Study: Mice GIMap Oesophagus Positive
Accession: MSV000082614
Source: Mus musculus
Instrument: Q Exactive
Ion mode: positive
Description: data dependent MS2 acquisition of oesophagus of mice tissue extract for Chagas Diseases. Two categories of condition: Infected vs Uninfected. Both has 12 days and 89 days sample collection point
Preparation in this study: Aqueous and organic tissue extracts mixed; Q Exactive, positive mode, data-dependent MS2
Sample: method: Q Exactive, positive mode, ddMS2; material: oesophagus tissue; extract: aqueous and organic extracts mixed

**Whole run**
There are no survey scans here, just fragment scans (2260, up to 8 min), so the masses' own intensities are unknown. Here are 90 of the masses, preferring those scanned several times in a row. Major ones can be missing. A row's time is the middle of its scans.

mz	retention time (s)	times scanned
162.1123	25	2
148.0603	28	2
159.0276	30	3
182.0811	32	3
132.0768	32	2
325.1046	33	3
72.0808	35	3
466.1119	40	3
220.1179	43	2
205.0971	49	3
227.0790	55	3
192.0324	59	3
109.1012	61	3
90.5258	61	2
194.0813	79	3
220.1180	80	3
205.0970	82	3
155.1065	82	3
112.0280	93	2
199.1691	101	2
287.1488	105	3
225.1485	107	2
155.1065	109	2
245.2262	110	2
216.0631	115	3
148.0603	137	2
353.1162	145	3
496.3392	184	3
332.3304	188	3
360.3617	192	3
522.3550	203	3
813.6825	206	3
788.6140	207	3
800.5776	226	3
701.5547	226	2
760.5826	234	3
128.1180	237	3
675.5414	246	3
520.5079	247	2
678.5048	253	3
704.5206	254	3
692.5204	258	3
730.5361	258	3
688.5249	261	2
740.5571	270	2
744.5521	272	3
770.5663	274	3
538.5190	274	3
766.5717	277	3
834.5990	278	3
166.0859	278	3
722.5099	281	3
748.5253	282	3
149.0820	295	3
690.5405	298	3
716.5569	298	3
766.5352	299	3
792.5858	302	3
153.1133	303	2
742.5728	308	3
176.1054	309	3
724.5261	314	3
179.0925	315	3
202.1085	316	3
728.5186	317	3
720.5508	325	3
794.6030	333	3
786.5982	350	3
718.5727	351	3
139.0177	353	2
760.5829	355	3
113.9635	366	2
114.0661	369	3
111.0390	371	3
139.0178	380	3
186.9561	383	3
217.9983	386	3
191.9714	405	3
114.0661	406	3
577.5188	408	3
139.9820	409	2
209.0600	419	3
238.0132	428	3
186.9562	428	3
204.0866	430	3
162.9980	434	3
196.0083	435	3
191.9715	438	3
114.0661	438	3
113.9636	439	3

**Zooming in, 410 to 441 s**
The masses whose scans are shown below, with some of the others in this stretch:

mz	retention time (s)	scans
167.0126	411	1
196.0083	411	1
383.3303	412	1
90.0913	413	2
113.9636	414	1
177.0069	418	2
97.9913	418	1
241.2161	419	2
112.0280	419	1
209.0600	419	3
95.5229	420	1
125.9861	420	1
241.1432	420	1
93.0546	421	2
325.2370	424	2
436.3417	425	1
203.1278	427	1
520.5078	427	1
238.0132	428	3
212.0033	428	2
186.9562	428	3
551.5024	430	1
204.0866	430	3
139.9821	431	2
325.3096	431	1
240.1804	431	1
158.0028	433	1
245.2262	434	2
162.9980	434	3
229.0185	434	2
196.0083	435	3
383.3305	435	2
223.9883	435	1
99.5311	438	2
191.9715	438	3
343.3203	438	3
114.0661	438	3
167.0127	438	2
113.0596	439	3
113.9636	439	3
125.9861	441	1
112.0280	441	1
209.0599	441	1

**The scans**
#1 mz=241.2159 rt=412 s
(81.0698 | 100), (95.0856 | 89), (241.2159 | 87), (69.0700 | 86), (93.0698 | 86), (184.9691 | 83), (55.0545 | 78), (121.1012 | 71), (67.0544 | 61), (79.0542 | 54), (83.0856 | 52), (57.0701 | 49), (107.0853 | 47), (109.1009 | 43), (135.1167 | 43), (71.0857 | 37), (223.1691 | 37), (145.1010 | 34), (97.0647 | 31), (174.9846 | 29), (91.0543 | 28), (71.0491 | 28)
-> Likely formula C15H28O2 ([M+H]+, ion C15H29O2+). Estimated probability 0.77.
Peak assignments:
241.2159 C15H29O2+ (precursor)
121.1012 C9H13+
109.1009 C8H13+
107.0853 C8H11+
97.0647 C6H9O+
95.0856 C7H11+
93.0698 C7H9+
91.0543 C7H7+
83.0856 C6H11+
81.0698 C6H9+
79.0542 C6H7+
71.0857 C5H11+
71.0491 C4H7O+
69.0700 C5H9+
67.0544 C5H7+
57.0701 C4H9+
55.0545 C4H7+

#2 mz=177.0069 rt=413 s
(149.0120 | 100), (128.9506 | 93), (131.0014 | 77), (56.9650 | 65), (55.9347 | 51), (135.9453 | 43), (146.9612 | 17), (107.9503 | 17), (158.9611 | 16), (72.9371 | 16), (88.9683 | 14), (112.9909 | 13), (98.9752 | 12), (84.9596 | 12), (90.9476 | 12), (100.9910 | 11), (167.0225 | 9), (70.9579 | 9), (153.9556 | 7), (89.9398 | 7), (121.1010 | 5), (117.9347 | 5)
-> Likely inorganic or metal-containing ion. Estimated probability 0.80.

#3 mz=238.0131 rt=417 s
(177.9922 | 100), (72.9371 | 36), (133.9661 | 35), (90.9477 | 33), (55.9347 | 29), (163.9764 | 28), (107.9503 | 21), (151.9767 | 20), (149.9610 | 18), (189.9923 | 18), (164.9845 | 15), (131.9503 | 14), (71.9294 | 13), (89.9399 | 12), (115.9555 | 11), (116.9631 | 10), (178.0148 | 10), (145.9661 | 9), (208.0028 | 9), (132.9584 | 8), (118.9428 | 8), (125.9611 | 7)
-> Likely inorganic or metal-containing ion. Estimated probability 0.80.

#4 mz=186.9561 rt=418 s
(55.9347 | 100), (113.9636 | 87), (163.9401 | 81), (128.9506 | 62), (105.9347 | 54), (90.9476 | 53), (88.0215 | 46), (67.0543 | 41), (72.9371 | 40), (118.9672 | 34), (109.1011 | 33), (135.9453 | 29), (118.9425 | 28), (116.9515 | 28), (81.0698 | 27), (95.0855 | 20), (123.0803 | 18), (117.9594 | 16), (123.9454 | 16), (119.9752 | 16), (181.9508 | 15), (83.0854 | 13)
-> Likely inorganic or metal-containing ion. Estimated probability 0.80.

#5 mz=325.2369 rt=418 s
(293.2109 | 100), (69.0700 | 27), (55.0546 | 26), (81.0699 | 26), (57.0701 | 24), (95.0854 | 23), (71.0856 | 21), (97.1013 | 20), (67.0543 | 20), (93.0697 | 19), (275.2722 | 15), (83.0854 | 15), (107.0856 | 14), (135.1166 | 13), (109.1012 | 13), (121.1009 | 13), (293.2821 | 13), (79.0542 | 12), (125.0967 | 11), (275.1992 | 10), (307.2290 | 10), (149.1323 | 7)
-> A weak lead: FA 18:3;O2 methyl ester, C19H32O4, [M+H]+. Estimated probability 0.64.
Peak assignments:
293.2109 C18H29O3+ loss of CH4O
149.1323 C11H17+
135.1166 C10H15+
125.0967 C8H13O+
121.1009 C9H13+
109.1012 C8H13+
107.0856 C8H11+
97.1013 C7H13+
95.0854 C7H11+
93.0697 C7H9+
83.0854 C6H11+
81.0699 C6H9+
79.0542 C6H7+
71.0856 C5H11+
69.0700 C5H9+
67.0543 C5H7+
57.0701 C4H9+
55.0546 C4H7+

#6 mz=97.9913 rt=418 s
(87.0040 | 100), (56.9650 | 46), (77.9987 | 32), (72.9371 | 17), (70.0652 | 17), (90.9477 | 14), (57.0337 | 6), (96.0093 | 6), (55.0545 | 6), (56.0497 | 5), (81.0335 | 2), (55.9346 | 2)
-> Reads as magnesium adduct ion (MgC2H4NS+). Estimated probability 0.91.

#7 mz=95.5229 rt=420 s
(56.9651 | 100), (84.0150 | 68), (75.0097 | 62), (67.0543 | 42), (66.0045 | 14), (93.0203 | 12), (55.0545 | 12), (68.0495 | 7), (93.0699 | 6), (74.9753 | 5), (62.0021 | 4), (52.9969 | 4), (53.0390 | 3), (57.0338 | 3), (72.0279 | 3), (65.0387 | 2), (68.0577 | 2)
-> No confident formula. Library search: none.

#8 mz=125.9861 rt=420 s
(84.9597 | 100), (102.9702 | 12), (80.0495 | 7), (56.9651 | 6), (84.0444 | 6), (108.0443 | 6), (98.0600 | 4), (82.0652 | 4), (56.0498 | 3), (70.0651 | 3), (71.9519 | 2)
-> Reads as calcium adduct ion (CaC3H4NO2+). Estimated probability 0.65.

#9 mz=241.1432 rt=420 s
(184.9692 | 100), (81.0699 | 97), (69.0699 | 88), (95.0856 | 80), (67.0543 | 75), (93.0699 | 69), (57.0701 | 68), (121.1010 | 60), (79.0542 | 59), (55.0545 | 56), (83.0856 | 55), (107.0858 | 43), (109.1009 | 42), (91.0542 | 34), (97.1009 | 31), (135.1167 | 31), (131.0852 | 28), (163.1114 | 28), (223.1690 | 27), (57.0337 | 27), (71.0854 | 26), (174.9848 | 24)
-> Ion formula C13H21O4+; adduct and structure open. Estimated probability 0.96.
Peak assignments:
163.1114 C11H15O+ loss of C2H6O3
135.1167 C10H15+
131.0852 C10H11+
121.1010 C9H13+
109.1009 C8H13+
107.0858 C8H11+
97.1009 C7H13+
95.0856 C7H11+
93.0699 C7H9+
91.0542 C7H7+
83.0856 C6H11+
81.0699 C6H9+
79.0542 C6H7+
71.0854 C5H11+
69.0699 C5H9+
67.0543 C5H7+
57.0701 C4H9+
57.0337 C3H5O+
55.0545 C4H7+

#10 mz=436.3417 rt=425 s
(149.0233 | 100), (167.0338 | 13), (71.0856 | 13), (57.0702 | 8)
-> Likely formula C26H42O4 ([M+NH4]+, ion C26H46NO4+). Estimated probability 0.93. Likely class: Benzene and substituted derivatives.
Peak assignments:
167.0338 C8H7O4+
149.0233 C8H5O3+
71.0856 C5H11+
57.0702 C4H9+
Candidates for C26H42O4 [M+NH4]+, with the chance of each:
0.11 Dinonyl phthalate, CCCCCCCCCOC(=O)c1ccccc1C(=O)OCCCCCCCCC
0.05 Octyl decyl phthalate, CCCCCCCCCCOC(=O)c1ccccc1C(=O)OCCCCCCCC
0.04 1-O-heptyl 2-O-undecyl benzene-1,2-dicarboxylate, CCCCCCCCCCCOC(=O)c1ccccc1C(=O)OCCCCCCC
0.03 bis(2-ethylheptyl) benzene-1,2-dicarboxylate, CCCCCC(CC)COC(=O)c1ccccc1C(=O)OCC(CC)CCCCC
0.77 not listed

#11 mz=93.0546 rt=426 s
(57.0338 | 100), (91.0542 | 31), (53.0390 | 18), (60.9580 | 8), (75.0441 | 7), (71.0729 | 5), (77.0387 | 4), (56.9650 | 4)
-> [M+H]+ of C3H8O3; a weak lead is Glycerol, OCC(O)CO or something close to it. Estimated probability 0.51.
Peak assignments:
75.0441 C3H7O2+ loss of H2O
57.0338 C3H5O+ loss of 2 H2O
Candidates for C3H8O3 [M+H]+, with the chance of each:
0.49 Glycerol, OCC(O)CO
0.51 not listed

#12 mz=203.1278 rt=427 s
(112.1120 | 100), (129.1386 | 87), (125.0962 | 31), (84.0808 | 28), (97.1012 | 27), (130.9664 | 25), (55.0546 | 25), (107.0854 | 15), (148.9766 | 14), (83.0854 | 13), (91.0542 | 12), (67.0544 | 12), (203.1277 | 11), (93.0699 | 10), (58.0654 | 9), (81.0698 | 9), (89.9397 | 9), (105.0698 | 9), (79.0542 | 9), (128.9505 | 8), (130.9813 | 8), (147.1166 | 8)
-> Fragments with one fitting formula: 129.1386 C7H17N2+, 125.0962 C8H13O+, 112.1120 C7H14N+, 97.1012 C7H13+, 84.0808 C5H10N+, 83.0854 C6H11+, 81.0698 C6H9+, 67.0544 C5H7+, 58.0654 C3H8N+, 55.0546 C4H7+. Possible markers: 84.0808 (lysine or pipecolate immonium). No confident formula. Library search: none.

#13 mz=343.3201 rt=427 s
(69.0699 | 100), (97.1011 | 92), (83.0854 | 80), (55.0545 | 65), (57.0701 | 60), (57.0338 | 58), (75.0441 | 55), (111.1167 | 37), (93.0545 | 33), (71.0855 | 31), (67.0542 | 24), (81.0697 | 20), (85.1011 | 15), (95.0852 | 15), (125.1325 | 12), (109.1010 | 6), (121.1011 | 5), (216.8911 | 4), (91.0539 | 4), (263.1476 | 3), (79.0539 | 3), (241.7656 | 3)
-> Likely the lipid MG O-18:1 (C21H42O3, [M+H]+). Estimated probability 0.88.
Peak assignments:
125.1325 C9H17+
121.1011 C9H13+
111.1167 C8H15+
109.1010 C8H13+
97.1011 C7H13+
95.0852 C7H11+
93.0545 C3H9O3+
85.1011 C6H13+
83.0854 C6H11+
81.0697 C6H9+
75.0441 C3H7O2+
71.0855 C5H11+
69.0699 C5H9+
67.0542 C5H7+
57.0701 C4H9+
57.0338 C3H5O+
55.0545 C4H7+

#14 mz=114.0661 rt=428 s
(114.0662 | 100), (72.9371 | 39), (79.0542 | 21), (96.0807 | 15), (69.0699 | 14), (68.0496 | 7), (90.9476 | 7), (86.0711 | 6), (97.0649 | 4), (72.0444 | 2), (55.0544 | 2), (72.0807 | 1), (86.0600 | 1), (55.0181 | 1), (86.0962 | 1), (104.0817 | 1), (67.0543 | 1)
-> Ion formula C4H8N3O+; adduct and structure open.

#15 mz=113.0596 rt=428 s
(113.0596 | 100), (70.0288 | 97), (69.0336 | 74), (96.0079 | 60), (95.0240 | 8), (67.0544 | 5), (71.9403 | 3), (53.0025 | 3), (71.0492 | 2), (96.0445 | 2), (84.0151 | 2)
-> Likely formula C6H8O2 ([M+H]+, ion C6H9O2+).

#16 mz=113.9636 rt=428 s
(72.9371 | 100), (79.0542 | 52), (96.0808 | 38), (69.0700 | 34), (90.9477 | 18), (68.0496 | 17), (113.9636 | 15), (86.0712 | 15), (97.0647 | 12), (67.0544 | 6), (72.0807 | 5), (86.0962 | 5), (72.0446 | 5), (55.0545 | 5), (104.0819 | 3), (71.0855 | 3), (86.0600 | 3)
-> Reads as iron adduct ion (FeC2H4NO+). Estimated probability 0.97.

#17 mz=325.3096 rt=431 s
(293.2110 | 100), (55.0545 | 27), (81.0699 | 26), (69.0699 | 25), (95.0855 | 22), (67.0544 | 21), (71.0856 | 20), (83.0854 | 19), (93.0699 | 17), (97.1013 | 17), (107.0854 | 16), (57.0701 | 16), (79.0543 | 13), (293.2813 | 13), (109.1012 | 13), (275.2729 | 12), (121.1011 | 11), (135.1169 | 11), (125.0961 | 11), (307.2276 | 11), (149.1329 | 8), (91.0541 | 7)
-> Ion formula C21H41O2+; adduct and structure open. Estimated probability 0.95.
Peak assignments:
275.2729 C20H35+
149.1329 C11H17+
135.1169 C10H15+
125.0961 C8H13O+
121.1011 C9H13+
109.1012 C8H13+
107.0854 C8H11+
97.1013 C7H13+
95.0855 C7H11+
93.0699 C7H9+
91.0541 C7H7+
83.0854 C6H11+
81.0699 C6H9+
79.0543 C6H7+
71.0856 C5H11+
69.0699 C5H9+
67.0544 C5H7+
57.0701 C4H9+
55.0545 C4H7+

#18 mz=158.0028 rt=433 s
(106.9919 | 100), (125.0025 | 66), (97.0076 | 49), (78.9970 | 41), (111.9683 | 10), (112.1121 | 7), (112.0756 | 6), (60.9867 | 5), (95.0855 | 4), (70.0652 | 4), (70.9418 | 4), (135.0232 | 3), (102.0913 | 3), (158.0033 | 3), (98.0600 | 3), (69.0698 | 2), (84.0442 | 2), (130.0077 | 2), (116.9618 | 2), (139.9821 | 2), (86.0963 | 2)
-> No confident formula. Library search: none.

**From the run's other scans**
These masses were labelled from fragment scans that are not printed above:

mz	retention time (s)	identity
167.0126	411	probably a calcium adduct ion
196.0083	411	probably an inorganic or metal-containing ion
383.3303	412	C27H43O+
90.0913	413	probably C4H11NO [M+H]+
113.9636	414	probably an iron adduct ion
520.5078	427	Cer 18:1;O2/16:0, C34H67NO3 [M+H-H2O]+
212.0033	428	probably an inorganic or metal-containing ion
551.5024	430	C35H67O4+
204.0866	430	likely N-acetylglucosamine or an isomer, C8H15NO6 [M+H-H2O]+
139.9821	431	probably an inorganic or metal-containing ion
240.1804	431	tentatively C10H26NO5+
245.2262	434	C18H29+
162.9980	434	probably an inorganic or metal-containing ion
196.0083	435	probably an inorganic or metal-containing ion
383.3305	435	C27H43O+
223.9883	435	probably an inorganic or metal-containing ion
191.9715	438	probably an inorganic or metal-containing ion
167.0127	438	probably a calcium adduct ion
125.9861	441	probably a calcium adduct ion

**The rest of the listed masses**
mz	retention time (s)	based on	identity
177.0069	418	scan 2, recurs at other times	probably an inorganic or metal-containing ion (perhaps background, or a peak's tail)
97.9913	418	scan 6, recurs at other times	probably a magnesium adduct ion (perhaps background, or a peak's tail)
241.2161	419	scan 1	probably C15H28O2 [M+H]+
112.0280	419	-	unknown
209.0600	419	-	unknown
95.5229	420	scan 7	unknown
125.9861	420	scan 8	probably a calcium adduct ion
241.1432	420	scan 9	C13H21O4+
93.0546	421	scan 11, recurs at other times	tentatively Glycerol or an isomer, C3H8O3 [M+H]+ (perhaps background, or a peak's tail)
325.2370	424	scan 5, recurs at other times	tentatively FA 18:3;O2 methyl ester, C19H32O4 [M+H]+ (perhaps background, or a peak's tail)
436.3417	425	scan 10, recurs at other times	probably C26H42O4 [M+NH4]+ (perhaps background, or a peak's tail)
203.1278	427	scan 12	unknown
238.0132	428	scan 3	probably an inorganic or metal-containing ion
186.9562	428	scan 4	probably an inorganic or metal-containing ion
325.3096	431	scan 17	C21H41O2+
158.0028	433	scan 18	unknown
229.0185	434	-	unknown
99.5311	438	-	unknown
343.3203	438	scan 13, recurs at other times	likely MG O-18:1, C21H42O3 [M+H]+ (perhaps background, or a peak's tail)
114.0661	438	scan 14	probably C4H8N3O+
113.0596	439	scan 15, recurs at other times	probably C6H8O2 [M+H]+ (perhaps background, or a peak's tail)
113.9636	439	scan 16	probably an iron adduct ion
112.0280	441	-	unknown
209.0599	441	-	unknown